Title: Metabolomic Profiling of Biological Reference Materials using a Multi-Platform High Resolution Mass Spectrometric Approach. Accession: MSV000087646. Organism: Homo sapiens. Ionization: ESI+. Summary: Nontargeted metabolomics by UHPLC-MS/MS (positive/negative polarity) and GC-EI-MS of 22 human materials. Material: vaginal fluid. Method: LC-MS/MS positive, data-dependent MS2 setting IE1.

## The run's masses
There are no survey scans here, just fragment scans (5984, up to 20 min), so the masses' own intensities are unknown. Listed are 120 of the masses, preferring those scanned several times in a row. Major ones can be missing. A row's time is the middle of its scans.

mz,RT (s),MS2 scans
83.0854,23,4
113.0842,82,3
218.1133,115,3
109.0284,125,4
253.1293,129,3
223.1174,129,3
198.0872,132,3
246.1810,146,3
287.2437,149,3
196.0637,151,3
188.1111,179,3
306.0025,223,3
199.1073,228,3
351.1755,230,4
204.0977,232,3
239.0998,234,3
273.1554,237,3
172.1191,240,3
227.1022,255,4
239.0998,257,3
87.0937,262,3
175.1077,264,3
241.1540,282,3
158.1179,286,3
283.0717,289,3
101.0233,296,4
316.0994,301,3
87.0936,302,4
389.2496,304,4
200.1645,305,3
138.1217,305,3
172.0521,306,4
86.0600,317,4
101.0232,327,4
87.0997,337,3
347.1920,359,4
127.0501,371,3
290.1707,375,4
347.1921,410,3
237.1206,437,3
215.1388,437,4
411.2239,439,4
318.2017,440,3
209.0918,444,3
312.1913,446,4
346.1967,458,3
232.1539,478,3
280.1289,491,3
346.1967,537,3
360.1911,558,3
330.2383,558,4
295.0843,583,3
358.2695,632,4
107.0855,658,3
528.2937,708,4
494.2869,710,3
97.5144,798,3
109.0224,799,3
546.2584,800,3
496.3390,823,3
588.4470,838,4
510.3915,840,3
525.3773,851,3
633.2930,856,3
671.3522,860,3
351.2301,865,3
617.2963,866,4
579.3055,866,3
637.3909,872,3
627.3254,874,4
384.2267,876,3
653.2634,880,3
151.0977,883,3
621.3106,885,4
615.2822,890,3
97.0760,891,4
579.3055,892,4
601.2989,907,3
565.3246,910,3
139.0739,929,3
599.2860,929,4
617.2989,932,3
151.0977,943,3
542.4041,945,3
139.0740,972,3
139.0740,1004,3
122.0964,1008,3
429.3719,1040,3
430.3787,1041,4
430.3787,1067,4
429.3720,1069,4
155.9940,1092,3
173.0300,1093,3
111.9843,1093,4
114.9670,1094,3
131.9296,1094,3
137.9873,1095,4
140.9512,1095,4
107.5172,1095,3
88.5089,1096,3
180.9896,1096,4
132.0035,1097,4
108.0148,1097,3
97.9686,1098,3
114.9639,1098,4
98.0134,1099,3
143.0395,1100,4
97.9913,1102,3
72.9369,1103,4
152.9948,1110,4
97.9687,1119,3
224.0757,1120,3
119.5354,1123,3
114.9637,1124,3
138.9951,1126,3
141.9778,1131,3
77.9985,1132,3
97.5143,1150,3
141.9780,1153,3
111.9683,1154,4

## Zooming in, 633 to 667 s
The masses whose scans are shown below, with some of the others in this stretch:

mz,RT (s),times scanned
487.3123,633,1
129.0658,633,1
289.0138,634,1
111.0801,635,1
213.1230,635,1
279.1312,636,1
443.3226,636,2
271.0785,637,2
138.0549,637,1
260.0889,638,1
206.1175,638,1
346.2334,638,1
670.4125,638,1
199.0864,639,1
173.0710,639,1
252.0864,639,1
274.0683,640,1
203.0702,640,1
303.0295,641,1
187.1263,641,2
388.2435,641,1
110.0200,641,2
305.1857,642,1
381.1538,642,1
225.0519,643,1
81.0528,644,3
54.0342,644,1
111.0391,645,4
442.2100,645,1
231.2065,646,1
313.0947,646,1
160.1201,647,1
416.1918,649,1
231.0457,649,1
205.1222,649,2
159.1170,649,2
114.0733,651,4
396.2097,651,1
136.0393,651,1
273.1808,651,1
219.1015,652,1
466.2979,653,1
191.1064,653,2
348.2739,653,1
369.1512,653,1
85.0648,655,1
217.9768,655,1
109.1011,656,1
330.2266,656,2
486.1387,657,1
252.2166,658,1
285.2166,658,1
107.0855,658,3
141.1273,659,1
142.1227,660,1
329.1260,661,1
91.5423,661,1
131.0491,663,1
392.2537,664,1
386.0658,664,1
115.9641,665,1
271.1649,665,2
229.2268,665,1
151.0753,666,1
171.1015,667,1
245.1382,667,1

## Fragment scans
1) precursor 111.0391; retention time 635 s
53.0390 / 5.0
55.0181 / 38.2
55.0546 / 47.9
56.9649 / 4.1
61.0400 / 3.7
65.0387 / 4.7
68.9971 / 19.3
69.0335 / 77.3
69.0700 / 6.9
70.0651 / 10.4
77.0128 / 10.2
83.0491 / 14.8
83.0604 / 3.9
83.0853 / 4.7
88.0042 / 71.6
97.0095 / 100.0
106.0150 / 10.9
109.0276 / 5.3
Not annotated.

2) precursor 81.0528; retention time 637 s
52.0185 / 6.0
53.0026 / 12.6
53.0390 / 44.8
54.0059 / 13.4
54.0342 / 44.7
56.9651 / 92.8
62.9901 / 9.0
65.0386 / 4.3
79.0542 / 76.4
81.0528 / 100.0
Not annotated.

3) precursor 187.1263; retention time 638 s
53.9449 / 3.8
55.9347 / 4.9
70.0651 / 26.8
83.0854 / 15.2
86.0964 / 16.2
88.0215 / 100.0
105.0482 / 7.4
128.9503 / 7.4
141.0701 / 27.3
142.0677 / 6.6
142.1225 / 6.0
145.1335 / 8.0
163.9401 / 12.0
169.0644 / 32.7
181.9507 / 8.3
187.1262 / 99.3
[M+H]+ of C9H18N2S; best candidate, uncertain: 3-cyclohexyl-1,1-dimethylthiourea, CN(C)C(=S)NC1CCCCC1. A better scan would help confirm this. Confidence 0.53.
Assigned peaks: m/z 70.0651 C4H8N+ (loss of C5H11NS); m/z 83.0854 C6H11+ (loss of C3H8N2S); m/z 86.0964 C5H12N+ (loss of C4H7NS); m/z 88.0215 C3H6NS+ (loss of C6H13N); m/z 105.0482 C3H9N2S+ (loss of C6H10); m/z 142.0677 C7H12NS+ (loss of C2H7N); m/z 187.1262 precursor
Chance of each structure for C9H18N2S [M+H]+: 3-cyclohexyl-1,1-dimethylthiourea, CN(C)C(=S)NC1CCCCC1: 53%; something else: 47%

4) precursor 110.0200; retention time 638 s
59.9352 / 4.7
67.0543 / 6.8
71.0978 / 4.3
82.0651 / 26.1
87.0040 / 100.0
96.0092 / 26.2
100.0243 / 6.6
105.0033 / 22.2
Reads as inorganic or metal-containing ion. A better scan would help confirm this. Confidence 0.90.

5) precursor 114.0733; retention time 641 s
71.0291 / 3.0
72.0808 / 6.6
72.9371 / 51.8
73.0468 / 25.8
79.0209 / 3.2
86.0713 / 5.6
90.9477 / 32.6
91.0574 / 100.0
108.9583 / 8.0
No annotation.

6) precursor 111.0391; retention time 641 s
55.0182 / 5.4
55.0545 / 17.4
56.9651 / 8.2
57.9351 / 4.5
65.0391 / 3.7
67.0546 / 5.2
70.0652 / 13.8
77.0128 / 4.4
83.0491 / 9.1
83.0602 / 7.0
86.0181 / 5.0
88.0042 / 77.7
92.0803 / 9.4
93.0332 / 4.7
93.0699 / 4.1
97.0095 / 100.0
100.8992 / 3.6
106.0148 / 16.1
No annotation.

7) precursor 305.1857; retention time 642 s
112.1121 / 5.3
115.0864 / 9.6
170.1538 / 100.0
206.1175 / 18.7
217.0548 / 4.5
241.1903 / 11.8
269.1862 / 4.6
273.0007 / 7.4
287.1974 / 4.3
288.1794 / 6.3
Likely formula C17H24N2O3 ([M+H]+, ion C17H25N2O3+). Confidence 0.74.
Assigned peaks: m/z 112.1121 C7H14N+ (loss of C10H11NO3); m/z 115.0864 C5H11N2O+ (loss of C12H14O2); m/z 170.1538 C10H20NO+ (loss of C7H5NO2); m/z 206.1175 C12H16NO2+ (loss of C5H9NO)

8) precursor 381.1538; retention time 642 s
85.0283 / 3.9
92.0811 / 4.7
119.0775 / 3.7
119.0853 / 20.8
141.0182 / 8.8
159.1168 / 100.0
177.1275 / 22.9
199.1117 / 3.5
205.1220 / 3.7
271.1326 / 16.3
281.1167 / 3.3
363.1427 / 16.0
The ion is C19H25O8+. Confidence 1.00.
Assigned peaks: m/z 119.0853 C9H11+; m/z 141.0182 C6H5O4+; m/z 159.1168 C12H15+; m/z 177.1275 C12H17O+; m/z 271.1326 C17H19O3+ (loss of C2H6O5); m/z 363.1427 C19H23O7+ (loss of H2O)

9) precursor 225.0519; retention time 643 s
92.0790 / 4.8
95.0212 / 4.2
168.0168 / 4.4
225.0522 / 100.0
The ion is C12H10NaO3+. This ion alone may not settle the call.

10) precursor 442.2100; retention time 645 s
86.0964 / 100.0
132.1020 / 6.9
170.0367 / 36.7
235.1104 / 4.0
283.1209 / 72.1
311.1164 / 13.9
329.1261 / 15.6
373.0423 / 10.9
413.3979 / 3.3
Likely formula C21H32ClN3O5 ([M+H]+, ion C21H33ClN3O5+). Confidence 0.77.
Assigned peaks: m/z 86.0964 C5H12N+; m/z 132.1020 C6H14NO2+; m/z 170.0367 C8H9ClNO+; m/z 283.1209 C14H20ClN2O2+ (loss of C7H13NO3); m/z 311.1164 C15H20ClN2O3+ (loss of C6H13NO2); m/z 329.1261 C15H22ClN2O4+ (loss of C6H11NO)
Chance of each structure for C21H32ClN3O5 [M+H]+: CC(C)CC(N)C(=O)NC(Cc1ccc(O)c(Cl)c1)C(=O)NC(CC(C)C)C(=O)O (in silico): 4%; CCC(C)C(N)C(=O)NC(Cc1ccc(O)c(Cl)c1)C(=O)NC(CC(C)C)C(=O)O (in silico): 3%; CCC(C)C(NC(=O)C(Cc1ccc(O)c(Cl)c1)NC(=O)C(N)CC(C)C)C(=O)O (in silico): 3%; something else: 90%

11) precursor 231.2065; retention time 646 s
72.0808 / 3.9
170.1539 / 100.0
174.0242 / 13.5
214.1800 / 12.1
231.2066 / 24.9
Likely formula C12H26N2O2 ([M+H]+, ion C12H27N2O2+). Confidence 0.98.
Assigned peaks: m/z 170.1539 C10H20NO+ (loss of C2H7NO); m/z 214.1800 C12H24NO2+ (loss of NH3); m/z 231.2066 precursor
Chance of each structure for C12H26N2O2 [M+H]+: N-[2-(2-hydroxyethylamino)ethyl]octanamide, CCCCCCCC(=O)NCCNCCO: 15%; something else: 85%

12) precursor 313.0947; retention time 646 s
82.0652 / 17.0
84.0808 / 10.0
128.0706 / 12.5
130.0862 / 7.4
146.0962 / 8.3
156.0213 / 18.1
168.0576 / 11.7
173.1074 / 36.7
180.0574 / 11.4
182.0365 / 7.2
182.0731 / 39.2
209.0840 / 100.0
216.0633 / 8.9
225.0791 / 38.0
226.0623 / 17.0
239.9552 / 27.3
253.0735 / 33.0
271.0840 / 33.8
Likely formula C14H17ClN2O4 ([M+H]+, ion C14H18ClN2O4+). Confidence 0.85.
Assigned peaks: m/z 82.0652 C5H8N+; m/z 84.0808 C5H10N+; m/z 128.0706 C6H10NO2+ (loss of C8H8ClNO2); m/z 130.0862 C6H12NO2+ (loss of C8H6ClNO2); m/z 146.0962 C10H12N+ (loss of C4H6ClNO4); m/z 156.0213 C7H7ClNO+ (loss of C7H11NO3); m/z 168.0576 C9H11ClN+ (loss of C5H7NO4); m/z 173.1074 C11H13N2+ (loss of C3H5ClO4); m/z 180.0574 C10H11ClN+ (loss of C4H7NO4); m/z 182.0365 C9H9ClNO+ (loss of C5H9NO3); m/z 182.0731 C10H13ClN+ (loss of C4H5NO4); m/z 209.0840 C11H14ClN2+ (loss of C3H4O4); m/z 225.0791 C11H14ClN2O+ (loss of C3H4O3); m/z 226.0623 C11H13ClNO2+ (loss of C3H5NO2); m/z 253.0735 C12H14ClN2O2+ (loss of C2H4O2); m/z 271.0840 C12H16ClN2O3+ (loss of C2H2O)

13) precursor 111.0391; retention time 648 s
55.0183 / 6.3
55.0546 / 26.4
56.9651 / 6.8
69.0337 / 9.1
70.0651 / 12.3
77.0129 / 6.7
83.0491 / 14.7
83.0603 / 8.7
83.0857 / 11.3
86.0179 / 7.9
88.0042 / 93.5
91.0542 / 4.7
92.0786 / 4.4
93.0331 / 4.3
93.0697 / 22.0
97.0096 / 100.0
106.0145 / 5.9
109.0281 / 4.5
Unknown.

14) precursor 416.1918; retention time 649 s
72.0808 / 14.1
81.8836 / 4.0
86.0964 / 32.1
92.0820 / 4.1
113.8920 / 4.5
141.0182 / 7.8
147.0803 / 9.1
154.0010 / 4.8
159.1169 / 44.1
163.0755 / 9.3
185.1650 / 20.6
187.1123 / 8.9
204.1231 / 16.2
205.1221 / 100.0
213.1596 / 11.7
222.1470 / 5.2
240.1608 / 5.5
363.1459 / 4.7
Ion formula probably C19H30NO9+. A better scan would help confirm this. Confidence 0.76.
Assigned peaks: m/z 141.0182 C6H5O4+; m/z 147.0803 C10H11O+; m/z 159.1169 C12H15+; m/z 163.0755 C10H11O2+; m/z 187.1123 C13H15O+; m/z 204.1231 C9H18NO4+; m/z 205.1221 C13H17O2+

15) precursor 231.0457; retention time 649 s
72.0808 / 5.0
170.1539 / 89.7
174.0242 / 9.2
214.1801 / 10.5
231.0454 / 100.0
Unassigned.

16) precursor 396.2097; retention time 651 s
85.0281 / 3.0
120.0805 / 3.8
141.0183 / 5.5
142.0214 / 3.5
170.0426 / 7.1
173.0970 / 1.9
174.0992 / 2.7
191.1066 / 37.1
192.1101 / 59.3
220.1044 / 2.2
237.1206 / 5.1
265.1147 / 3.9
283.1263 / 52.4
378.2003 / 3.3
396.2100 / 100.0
Likely formula C17H31N3O6 ([M+Na]+, ion C17H31N3NaO6+). This ion alone may not settle the call. Confidence 0.72.
Assigned peaks: m/z 85.0281 C4H5O2+; m/z 120.0805 C8H10N+; m/z 141.0183 C6H5O4+; m/z 170.0426 C5H9NNaO4+; m/z 174.0992 C8H13N3Na+; m/z 191.1066 C12H15O2+; m/z 192.1101 C8H15N3NaO+; m/z 237.1206 C10H18N2NaO3+ (loss of C7H13NO3); m/z 283.1263 C11H20N2NaO5+ (loss of C6H11NO); m/z 378.2003 C17H29N3NaO5+ (loss of H2O); m/z 396.2100 precursor

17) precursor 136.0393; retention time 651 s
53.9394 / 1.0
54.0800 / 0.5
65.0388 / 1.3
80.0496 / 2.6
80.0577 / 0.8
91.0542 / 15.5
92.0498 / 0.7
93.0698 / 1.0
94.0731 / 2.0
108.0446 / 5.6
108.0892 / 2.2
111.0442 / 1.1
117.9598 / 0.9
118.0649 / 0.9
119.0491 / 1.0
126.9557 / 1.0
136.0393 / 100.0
Ion formula probably C7H6NO2+. The call may need more than this one scan.

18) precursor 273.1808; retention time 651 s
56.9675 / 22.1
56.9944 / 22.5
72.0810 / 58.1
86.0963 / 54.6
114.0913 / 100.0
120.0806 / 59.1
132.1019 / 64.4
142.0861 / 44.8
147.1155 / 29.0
Likely formula C13H24N2O4 ([M+H]+, ion C13H25N2O4+). Confidence 0.96. Class: Carboxylic acids and derivatives.
Assigned peaks: m/z 72.0810 C4H10N+; m/z 86.0963 C5H12N+ (loss of C8H13NO4); m/z 114.0913 C6H12NO+ (loss of C7H13NO3); m/z 120.0806 C8H10N+; m/z 132.1019 C6H14NO2+ (loss of C7H11NO2); m/z 142.0861 C7H12NO2+ (loss of C6H13NO2)

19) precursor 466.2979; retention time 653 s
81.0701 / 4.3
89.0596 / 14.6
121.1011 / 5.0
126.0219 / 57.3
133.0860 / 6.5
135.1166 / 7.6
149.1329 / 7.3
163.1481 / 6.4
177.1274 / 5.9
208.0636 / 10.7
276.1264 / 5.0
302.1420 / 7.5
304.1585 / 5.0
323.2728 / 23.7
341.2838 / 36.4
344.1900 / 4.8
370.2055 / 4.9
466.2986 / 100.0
Neutral formula C26H45NO5S ([M+H-H2O]+); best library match Taurolithocholic acid, SMILES CC(CCC(=O)NCCS(=O)(=O)O)C1CCC2C3CCC4CC(O)CCC4(C)C3CCC12C.
Assigned peaks: m/z 81.0701 C6H9+; m/z 121.1011 C9H13+; m/z 126.0219 C2H8NO3S+; m/z 135.1166 C10H15+; m/z 149.1329 C11H17+; m/z 163.1481 C12H19+; m/z 177.1274 C12H17O+; m/z 208.0636 C7H14NO4S+ from *C(C)CCC(=O)NCCS(=O)(=O)O; m/z 276.1264 C12H22NO4S+ (loss of C14H22); m/z 302.1420 C14H24NO4S+ (loss of C12H20); m/z 323.2728 C24H35+; m/z 341.2838 C24H37O+ (loss of C2H7NO3S); m/z 344.1900 C17H30NO4S+ (loss of C9H14); m/z 370.2055 C19H32NO4S+ (loss of C7H12); m/z 466.2986 precursor

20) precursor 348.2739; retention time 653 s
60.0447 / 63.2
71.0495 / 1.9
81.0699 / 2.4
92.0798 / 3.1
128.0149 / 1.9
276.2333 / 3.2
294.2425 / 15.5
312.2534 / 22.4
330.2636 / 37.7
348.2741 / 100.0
Likely formula C18H37NO5 ([M+H]+, ion C18H38NO5+). Confidence 0.99.
Assigned peaks: m/z 60.0447 C2H6NO+; m/z 294.2425 C18H32NO2+ (loss of 3 H2O); m/z 312.2534 C18H34NO3+ (loss of 2 H2O); m/z 330.2636 C18H36NO4+ (loss of H2O); m/z 348.2741 precursor

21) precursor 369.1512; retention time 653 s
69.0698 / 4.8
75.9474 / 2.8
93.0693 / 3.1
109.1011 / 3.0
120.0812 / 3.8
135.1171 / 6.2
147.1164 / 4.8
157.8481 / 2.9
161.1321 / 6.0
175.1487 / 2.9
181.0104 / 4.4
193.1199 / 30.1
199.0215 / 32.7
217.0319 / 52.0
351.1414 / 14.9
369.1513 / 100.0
Likely formula C16H26O8 ([M+Na]+, ion C16H26NaO8+). Confidence 0.92.
Assigned peaks: m/z 69.0698 C5H9+; m/z 93.0693 C7H9+; m/z 109.1011 C8H13+; m/z 135.1171 C10H15+; m/z 147.1164 C11H15+; m/z 161.1321 C12H17+; m/z 175.1487 C13H19+ (loss of C3H7NaO8); m/z 181.0104 C6H6NaO5+ (loss of C10H20O3); m/z 193.1199 C10H18NaO2+ (loss of C6H8O6); m/z 199.0215 C6H8NaO6+ (loss of C10H18O2); m/z 217.0319 C6H10NaO7+ (loss of C10H16O); m/z 351.1414 C16H24NaO7+ (loss of H2O); m/z 369.1513 precursor

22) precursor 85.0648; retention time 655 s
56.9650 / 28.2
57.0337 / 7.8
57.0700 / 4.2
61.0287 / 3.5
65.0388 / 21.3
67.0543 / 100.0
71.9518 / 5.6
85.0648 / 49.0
The ion is C5H9O+. Confidence 1.00.
Assigned peaks: m/z 57.0337 C3H5O+ (loss of C2H4); m/z 57.0700 C4H9+ (loss of CO); m/z 67.0543 C5H7+ (loss of H2O); m/z 85.0648 precursor

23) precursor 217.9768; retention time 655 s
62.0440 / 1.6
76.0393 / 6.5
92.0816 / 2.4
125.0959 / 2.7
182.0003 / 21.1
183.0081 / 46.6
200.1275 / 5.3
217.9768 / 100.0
Ion formula probably C8H6Cl2NO2+. Confidence 0.88.
Assigned peaks: m/z 182.0003 C8H5ClNO2+ (loss of HCl); m/z 183.0081 C8H6ClNO2+•; m/z 217.9768 precursor

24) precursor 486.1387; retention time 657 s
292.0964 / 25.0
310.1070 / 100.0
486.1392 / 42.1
[M+H]+ of C24H23NO10; a weak lead is O=C(CCc1nc(-c2ccc(O)cc2)c(-c2ccccc2)o1)OC1OC(C(=O)O)C(O)C(O)C1O or something close to it. Confidence 0.52.
Assigned peaks: m/z 292.0964 C18H14NO3+ (loss of C6H10O7); m/z 310.1070 C18H16NO4+ (loss of C6H8O6); m/z 486.1392 precursor
Chance of each structure for C24H23NO10 [M+H]+: O=C(CCc1nc(-c2ccc(O)cc2)c(-c2ccccc2)o1)OC1OC(C(=O)O)C(O)C(O)C1O: 20%; O=C(O)CCc1nc(-c2ccc(OC3OC(C(=O)O)C(O)C(O)C3O)cc2)c(-c2ccccc2)o1: 14%; something else: 66%

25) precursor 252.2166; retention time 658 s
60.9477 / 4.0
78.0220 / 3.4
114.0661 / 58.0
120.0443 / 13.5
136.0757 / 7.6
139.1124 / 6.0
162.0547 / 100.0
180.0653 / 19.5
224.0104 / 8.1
Unassigned.

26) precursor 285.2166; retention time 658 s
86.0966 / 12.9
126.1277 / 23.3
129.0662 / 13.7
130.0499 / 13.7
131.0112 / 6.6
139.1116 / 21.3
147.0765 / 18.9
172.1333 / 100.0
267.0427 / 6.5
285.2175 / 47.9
Likely formula C15H28N2O3 ([M+H]+, ion C15H29N2O3+). Confidence 0.88. Class: Carboxylic acids and derivatives.
Assigned peaks: m/z 86.0966 C5H12N+ (loss of C10H17NO3); m/z 126.1277 C8H16N+ (loss of C7H13NO3); m/z 129.0662 C5H9N2O2+ (loss of C10H20O); m/z 130.0499 C5H8NO3+ (loss of C10H21N); m/z 139.1116 C9H15O+ (loss of C6H14N2O2); m/z 147.0765 C5H11N2O3+ (loss of C10H18); m/z 172.1333 C9H18NO2+ (loss of C6H11NO); m/z 285.2175 precursor

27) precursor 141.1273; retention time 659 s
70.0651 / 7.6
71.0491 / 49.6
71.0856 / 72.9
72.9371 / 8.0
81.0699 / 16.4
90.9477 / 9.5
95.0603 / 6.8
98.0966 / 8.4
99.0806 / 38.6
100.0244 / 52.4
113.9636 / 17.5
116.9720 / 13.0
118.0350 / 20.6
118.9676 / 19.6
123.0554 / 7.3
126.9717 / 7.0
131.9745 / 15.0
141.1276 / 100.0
Neutral losses: C3H6 to 99.0806. Low-mass fragments fit 99.0806 C6H11O+, 98.0966 C6H12N+, 81.0699 C6H9+, 71.0856 C5H11+, 71.0491 C4H7O+, 70.0651 C4H8N+.

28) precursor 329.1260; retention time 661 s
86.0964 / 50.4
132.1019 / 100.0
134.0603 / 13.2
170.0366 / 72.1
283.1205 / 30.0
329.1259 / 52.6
Likely formula C15H21ClN2O4 ([M+H]+, ion C15H22ClN2O4+). Confidence 0.95.
Assigned peaks: m/z 86.0964 C5H12N+; m/z 132.1019 C6H14NO2+ (loss of C9H8ClNO2); m/z 134.0603 C8H8NO+ (loss of C7H14ClNO3); m/z 170.0366 C8H9ClNO+ (loss of C7H13NO3); m/z 283.1205 C14H20ClN2O2+ (loss of CH2O2); m/z 329.1259 precursor

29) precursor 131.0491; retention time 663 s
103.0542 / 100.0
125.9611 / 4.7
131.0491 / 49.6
The ion is C9H7O+. Confidence 1.00.
Assigned peaks: m/z 103.0542 C8H7+ (loss of CO); m/z 131.0491 precursor

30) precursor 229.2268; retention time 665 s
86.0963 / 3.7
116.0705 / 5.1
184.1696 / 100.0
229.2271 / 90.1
Ion formula probably C13H29N2O+. Confidence 0.81.
Assigned peaks: m/z 184.1696 C11H22NO+ (loss of C2H7N); m/z 229.2271 precursor

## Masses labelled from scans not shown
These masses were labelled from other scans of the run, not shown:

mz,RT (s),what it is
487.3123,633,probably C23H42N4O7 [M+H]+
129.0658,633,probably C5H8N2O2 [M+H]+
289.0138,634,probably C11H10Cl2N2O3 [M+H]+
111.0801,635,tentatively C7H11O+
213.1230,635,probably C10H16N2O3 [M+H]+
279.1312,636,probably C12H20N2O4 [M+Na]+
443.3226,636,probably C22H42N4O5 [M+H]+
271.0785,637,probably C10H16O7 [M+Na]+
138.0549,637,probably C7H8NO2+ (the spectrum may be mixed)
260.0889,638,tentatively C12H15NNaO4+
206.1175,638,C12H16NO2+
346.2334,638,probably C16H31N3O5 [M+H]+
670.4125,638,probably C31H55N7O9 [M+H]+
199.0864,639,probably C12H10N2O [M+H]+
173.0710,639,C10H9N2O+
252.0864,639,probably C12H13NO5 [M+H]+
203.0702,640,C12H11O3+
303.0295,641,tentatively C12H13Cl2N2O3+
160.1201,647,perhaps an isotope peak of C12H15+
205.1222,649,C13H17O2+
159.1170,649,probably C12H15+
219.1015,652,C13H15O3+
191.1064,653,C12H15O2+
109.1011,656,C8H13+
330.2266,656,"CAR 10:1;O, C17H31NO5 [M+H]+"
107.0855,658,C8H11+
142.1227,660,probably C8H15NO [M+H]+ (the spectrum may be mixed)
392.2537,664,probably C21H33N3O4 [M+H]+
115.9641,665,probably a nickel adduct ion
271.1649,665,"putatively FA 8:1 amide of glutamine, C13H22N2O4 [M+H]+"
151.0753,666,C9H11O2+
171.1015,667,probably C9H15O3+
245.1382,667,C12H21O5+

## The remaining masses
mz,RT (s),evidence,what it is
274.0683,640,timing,probably [M+Na]+ of the molecule that gives 252.0864 (C12H13NO5)
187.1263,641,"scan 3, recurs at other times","tentatively 3-cyclohexyl-1,1-dimethylthiourea, C9H18N2S [M+H]+ (perhaps background, or a peak's tail)"
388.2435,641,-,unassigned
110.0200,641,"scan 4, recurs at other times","probably an inorganic or metal-containing ion (perhaps background, or a peak's tail)"
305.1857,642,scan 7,probably C17H24N2O3 [M+H]+
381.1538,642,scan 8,C19H25O8+
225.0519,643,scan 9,probably C12H10NaO3+
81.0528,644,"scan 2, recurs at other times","unassigned (perhaps background, or a peak's tail)"
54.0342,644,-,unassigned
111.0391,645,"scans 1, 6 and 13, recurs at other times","unassigned (perhaps background, or a peak's tail)"
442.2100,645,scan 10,probably C21H32ClN3O5 [M+H]+
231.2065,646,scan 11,probably C12H26N2O2 [M+H]+
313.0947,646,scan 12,probably C14H17ClN2O4 [M+H]+
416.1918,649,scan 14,tentatively C19H30NO9+
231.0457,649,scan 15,unassigned
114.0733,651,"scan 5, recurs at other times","unassigned (perhaps background, or a peak's tail)"
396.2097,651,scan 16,probably C17H31N3O6 [M+Na]+
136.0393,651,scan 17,tentatively C7H6NO2+
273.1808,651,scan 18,probably C13H24N2O4 [M+H]+
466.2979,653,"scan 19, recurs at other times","putatively Taurolithocholic acid, C26H45NO5S [M+H-H2O]+ (perhaps background, or a peak's tail)"
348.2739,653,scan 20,probably C18H37NO5 [M+H]+
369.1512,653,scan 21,probably C16H26O8 [M+Na]+
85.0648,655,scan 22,C5H9O+
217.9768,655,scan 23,tentatively C8H6Cl2NO2+
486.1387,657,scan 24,"tentatively O=C(CCc1nc(-c2ccc(O)cc2)c(-c2ccccc2)o1)OC1OC(C(=O)O)C(O)C(O)C1O or an isomer, C24H23NO10 [M+H]+"
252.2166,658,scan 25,unassigned
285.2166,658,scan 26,probably C15H28N2O3 [M+H]+
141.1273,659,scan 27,unassigned
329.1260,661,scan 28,probably C15H21ClN2O4 [M+H]+
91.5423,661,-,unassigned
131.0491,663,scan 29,C9H7O+
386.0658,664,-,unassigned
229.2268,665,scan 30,tentatively C13H29N2O+

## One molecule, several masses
- At 639 s, 2 masses probably come from one molecule, C12H13NO5: 252.0864 [M+H]+ and 274.0683 [M+Na]+.